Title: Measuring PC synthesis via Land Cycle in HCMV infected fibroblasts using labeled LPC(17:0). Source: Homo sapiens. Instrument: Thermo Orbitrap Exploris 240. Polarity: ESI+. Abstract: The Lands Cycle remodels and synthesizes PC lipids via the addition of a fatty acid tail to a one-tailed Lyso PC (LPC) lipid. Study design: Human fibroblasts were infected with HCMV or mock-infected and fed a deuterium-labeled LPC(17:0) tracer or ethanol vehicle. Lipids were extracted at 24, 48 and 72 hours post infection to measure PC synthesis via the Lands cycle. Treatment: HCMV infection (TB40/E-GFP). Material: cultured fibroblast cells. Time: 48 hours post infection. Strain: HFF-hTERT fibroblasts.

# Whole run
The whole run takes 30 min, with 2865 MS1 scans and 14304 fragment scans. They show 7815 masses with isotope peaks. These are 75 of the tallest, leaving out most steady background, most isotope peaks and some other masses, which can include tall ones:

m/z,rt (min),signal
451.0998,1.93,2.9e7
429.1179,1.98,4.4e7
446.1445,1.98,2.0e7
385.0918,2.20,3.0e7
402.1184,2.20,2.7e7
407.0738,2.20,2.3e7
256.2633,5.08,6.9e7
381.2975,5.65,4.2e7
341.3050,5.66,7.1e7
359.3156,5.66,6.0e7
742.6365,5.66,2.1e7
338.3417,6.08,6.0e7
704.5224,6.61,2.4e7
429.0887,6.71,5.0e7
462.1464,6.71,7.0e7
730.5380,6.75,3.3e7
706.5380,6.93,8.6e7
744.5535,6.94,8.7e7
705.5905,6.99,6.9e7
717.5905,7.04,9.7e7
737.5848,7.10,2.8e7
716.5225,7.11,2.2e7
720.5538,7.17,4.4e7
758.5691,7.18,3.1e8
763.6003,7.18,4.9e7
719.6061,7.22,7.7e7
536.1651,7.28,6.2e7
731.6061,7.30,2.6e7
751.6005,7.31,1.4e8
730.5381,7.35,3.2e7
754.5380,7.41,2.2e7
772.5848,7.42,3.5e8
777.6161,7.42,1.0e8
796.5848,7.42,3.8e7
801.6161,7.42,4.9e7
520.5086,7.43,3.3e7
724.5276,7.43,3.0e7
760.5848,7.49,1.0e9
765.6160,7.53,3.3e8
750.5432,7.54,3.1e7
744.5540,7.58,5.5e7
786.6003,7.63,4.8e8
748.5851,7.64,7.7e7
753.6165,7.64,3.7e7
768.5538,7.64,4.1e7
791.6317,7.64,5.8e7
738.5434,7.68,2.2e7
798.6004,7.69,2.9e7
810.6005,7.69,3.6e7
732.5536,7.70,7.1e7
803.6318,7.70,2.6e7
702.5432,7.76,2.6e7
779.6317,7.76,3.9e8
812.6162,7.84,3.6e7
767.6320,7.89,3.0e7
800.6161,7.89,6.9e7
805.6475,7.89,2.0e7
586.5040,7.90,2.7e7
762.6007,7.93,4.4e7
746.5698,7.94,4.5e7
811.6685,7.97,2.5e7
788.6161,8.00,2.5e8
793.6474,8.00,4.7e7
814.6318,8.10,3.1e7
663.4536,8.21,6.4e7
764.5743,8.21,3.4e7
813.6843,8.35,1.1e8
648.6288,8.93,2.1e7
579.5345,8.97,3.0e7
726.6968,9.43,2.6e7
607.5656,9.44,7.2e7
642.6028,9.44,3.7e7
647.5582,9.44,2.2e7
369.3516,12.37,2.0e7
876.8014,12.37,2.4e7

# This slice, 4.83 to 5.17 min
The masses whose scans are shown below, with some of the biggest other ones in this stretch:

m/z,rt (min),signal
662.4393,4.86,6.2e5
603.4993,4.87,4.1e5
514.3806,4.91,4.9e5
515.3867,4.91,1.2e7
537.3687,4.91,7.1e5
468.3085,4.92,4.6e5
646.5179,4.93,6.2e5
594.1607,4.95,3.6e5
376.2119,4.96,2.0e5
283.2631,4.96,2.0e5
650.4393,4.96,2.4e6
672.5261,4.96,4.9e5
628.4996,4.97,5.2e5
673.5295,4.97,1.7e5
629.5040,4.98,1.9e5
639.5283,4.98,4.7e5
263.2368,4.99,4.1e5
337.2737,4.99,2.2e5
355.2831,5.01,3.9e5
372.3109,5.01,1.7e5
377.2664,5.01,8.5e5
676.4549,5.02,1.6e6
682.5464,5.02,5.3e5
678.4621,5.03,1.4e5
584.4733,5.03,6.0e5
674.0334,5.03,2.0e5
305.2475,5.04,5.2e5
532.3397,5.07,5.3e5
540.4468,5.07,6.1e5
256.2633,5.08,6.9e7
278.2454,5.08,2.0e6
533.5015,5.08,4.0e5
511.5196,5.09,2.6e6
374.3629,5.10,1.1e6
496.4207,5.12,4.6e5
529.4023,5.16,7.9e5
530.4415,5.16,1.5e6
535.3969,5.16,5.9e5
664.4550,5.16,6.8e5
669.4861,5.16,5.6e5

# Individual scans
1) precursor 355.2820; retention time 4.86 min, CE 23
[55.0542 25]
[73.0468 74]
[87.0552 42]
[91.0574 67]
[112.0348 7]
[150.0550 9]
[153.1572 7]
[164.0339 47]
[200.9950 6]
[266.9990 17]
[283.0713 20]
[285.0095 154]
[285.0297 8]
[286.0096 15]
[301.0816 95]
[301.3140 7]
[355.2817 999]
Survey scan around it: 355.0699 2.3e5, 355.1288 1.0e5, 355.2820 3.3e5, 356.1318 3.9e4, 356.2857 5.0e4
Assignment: Likely siloxane background ion. This scan alone may not settle the call. (p = 0.93) The spectrum may be mixed.

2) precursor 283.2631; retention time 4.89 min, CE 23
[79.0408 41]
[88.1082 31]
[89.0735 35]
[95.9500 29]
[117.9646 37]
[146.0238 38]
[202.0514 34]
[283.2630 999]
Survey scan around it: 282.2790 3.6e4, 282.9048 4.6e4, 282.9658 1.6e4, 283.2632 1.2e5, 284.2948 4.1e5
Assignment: Ion formula C18H35O2+; adduct and structure open. May be an in-source fragment.

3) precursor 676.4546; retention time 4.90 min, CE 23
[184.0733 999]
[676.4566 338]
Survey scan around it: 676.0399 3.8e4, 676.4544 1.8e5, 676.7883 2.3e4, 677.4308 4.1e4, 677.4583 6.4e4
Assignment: Best ion formula, uncertain: C35H67NO9P+.
Peak assignments:
m/z 676.4566 C35H67NO9P+ precursor
m/z 184.0733 C5H15NO4P+

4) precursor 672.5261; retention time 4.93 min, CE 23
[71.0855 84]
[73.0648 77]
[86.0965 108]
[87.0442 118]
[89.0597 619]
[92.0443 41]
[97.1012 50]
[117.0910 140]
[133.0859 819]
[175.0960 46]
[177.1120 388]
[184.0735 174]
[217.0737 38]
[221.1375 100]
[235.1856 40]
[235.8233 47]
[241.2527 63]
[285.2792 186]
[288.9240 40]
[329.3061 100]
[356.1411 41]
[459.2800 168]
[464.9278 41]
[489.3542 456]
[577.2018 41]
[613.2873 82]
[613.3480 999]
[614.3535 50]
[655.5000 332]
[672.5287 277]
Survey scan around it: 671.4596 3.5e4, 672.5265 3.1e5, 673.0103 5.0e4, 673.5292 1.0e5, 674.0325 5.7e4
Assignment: Ion C34H74NO11+, likely [M+NH4]+ of C34H70O11; structure open. (p = 0.84). Class: Organooxygen compounds.
Possible structures for C34H70O11 [M+NH4]+ (probability):
CCCCCCCCCCCCCCOCCOCCOCCOCCOCCOCCOCCOCCOCCOCCO 0.44
other 0.56
Peak assignments:
m/z 672.5287 C34H74NO11+ precursor
m/z 655.5000 C34H71O11+ loss of NH3
m/z 459.2800 C20H43O11+
m/z 285.2792 C18H37O2+
m/z 241.2527 C16H33O+
m/z 221.1375 C10H21O5+
m/z 177.1120 C8H17O4+
m/z 175.0960 C8H15O4+
m/z 133.0859 C6H13O3+
m/z 117.0910 C6H13O2+
m/z 97.1012 C7H13+
m/z 89.0597 C4H9O2+
m/z 87.0442 C4H7O2+
m/z 73.0648 C4H9O+
m/z 71.0855 C5H11+

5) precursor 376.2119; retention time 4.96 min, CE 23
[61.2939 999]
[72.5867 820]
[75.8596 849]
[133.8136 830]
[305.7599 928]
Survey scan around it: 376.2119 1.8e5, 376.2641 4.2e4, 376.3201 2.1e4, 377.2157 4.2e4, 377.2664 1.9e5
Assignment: Best ion formula, uncertain: C21H30NO5+. This scan alone may not settle the call.

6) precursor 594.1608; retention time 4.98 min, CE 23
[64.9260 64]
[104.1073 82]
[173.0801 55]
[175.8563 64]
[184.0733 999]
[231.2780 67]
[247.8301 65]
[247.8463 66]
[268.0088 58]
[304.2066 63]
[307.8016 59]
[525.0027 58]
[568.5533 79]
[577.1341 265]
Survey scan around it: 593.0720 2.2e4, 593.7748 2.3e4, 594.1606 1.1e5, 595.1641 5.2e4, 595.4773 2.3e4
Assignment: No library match. Candidate ion formulas, none certain: C30H28NO12+ 0.83. If C30H28NO12+: peaks explained: 577.1341 C30H25O12+, 268.0088 C10H6NO8+, 173.0801 C8H13O4+. Losses from the precursor: NH3 to 577.1341.

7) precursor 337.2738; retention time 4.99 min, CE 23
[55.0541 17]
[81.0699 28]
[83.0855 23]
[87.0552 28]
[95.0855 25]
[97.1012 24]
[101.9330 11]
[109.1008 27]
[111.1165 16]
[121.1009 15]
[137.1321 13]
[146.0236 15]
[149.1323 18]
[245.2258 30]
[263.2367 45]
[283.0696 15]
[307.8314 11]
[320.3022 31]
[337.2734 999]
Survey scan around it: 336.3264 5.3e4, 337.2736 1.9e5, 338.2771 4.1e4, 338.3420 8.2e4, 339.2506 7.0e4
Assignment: Ion formula C21H37O3+; adduct and structure open. (p = 0.98).
Peak assignments:
m/z 337.2734 C21H37O3+ precursor
m/z 263.2367 C18H31O+ loss of C3H6O2
m/z 245.2258 C18H29+ loss of C3H8O3
m/z 149.1323 C11H17+
m/z 137.1321 C10H17+
m/z 121.1009 C9H13+
m/z 111.1165 C8H15+
m/z 109.1008 C8H13+
m/z 97.1012 C7H13+
m/z 95.0855 C7H11+
m/z 83.0855 C6H11+
m/z 81.0699 C6H9+
m/z 55.0541 C4H7+

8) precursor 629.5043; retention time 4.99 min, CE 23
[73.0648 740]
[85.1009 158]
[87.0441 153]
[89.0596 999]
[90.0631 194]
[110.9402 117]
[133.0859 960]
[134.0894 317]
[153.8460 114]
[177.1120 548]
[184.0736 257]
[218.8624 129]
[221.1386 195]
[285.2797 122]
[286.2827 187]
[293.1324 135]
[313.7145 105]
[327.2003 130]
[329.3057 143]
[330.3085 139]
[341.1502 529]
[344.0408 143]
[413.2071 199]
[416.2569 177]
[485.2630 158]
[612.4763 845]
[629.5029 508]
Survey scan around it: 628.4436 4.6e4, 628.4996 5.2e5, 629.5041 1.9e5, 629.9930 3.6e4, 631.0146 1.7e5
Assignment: Best ion formula, uncertain: C32H70NO10+. What was isolated is the M+1 isotope of that ion. (p = 0.69)

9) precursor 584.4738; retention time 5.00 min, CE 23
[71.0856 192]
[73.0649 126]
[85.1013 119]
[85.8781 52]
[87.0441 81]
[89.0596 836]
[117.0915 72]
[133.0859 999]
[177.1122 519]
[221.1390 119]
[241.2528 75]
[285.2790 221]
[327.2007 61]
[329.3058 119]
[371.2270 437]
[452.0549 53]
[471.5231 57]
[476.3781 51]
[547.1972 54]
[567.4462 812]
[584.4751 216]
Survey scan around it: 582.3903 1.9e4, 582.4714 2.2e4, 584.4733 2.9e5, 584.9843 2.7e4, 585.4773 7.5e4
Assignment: [M+NH4]+ of C30H62O9; a weak lead is CCCCCCCCCCCCCCOCCOCCOCCOCCOCCOCCOCCOCCO or something close to it. (p = 0.62). Class: Organooxygen compounds.
Peak assignments:
m/z 584.4751 C30H66NO9+ precursor
m/z 567.4462 C30H63O9+ loss of NH3
m/z 371.2270 C16H35O9+
m/z 327.2007 C14H31O8+
m/z 285.2790 C18H37O2+
m/z 241.2528 C16H33O+
m/z 221.1390 C10H21O5+
m/z 177.1122 C8H17O4+
m/z 133.0859 C6H13O3+
m/z 117.0915 C6H13O2+
m/z 89.0596 C4H9O2+
m/z 87.0441 C4H7O2+
m/z 85.1013 C6H13+
m/z 73.0649 C4H9O+
m/z 71.0856 C5H11+

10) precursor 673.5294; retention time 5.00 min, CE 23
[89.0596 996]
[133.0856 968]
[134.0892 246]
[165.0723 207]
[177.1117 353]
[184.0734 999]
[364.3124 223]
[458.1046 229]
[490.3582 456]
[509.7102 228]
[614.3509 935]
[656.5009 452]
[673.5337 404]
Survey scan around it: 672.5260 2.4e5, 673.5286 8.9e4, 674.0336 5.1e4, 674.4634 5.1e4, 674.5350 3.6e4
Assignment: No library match. Formula: undetermined. The spectrum may be mixed.

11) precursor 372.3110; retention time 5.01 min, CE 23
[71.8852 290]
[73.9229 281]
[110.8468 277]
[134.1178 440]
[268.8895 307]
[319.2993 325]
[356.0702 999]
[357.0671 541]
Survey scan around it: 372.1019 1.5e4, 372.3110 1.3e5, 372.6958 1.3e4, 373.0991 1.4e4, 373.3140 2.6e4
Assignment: Best ion formula, uncertain: C21H42NO4+. Much of the strong signal is not assigned to this ion.

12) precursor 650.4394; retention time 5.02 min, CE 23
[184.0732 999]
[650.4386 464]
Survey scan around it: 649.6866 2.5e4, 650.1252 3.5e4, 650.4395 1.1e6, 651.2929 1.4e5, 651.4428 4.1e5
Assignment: A weak lead: PC 25:1;O, C33H64NO9P, [M+H]+. (p = 0.51).
Peak assignments:
m/z 650.4386 C33H65NO9P+ precursor
m/z 184.0732 C5H15NO4P+

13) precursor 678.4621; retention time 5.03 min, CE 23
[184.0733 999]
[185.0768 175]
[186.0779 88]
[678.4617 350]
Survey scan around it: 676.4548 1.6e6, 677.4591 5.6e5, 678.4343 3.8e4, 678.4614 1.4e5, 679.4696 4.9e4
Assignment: Ion formula C35H67NO9P+; adduct and structure open. What was isolated is the M+2 isotope of that ion. (p = 0.95)

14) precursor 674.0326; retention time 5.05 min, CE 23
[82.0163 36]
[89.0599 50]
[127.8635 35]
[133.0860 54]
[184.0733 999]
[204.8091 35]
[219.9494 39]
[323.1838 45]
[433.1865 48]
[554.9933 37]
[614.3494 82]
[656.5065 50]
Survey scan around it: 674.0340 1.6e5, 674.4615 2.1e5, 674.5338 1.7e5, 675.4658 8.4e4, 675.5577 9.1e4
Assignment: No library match. Formula: undetermined. The spectrum may be mixed.

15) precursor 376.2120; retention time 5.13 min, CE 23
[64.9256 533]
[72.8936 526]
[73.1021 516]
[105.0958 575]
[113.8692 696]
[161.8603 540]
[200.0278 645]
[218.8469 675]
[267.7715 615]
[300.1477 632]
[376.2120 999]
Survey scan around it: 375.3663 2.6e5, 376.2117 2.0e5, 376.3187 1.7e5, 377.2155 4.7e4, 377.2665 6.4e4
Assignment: Best ion formula, uncertain: C21H30NO5+. This scan alone may not settle the call.

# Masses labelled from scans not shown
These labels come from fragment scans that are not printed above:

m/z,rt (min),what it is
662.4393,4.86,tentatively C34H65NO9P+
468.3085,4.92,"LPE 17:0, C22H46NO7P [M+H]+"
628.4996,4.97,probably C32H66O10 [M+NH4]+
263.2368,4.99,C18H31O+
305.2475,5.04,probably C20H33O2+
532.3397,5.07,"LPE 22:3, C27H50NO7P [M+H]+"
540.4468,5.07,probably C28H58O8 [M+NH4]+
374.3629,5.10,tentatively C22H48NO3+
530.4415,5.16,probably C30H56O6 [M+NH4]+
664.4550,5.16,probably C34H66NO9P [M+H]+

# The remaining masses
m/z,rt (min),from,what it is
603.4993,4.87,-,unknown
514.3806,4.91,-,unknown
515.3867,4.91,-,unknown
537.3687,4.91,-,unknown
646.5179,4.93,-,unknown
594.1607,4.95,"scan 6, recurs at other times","unknown (perhaps background, or a peak's tail)"
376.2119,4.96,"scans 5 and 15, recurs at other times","tentatively C21H30NO5+ (perhaps background, or a peak's tail)"
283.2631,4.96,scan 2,probably C18H35O2+
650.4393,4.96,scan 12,"tentatively PC 25:1;O, C33H64NO9P [M+H]+"
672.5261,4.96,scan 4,probably C34H70O11 [M+NH4]+
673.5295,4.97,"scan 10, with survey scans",probably an isotope peak of 672.5261
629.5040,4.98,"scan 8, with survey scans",probably an isotope peak of 628.4996
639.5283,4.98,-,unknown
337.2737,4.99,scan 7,C21H37O3+
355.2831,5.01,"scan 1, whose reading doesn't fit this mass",unknown
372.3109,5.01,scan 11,tentatively C21H42NO4+ (the spectrum may be mixed)
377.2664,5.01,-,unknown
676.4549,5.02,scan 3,tentatively C35H67NO9P+
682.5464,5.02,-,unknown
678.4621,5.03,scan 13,perhaps an isotope peak of C35H67NO9P+
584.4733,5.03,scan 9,"tentatively CCCCCCCCCCCCCCOCCOCCOCCOCCOCCOCCOCCOCCO or an isomer, C30H62O9 [M+NH4]+, usually a lab contaminant"
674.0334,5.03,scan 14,unknown
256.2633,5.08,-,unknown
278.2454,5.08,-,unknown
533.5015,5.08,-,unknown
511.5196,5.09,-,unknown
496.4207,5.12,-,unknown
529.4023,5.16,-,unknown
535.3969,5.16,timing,probably [M+Na]+ of the molecule that gives 530.4415 (C30H56O6)
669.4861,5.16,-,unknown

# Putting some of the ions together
- At 5.16 min, 2 masses probably come from one molecule, C30H56O6: 530.4415 [M+NH4]+ and 535.3969 [M+Na]+.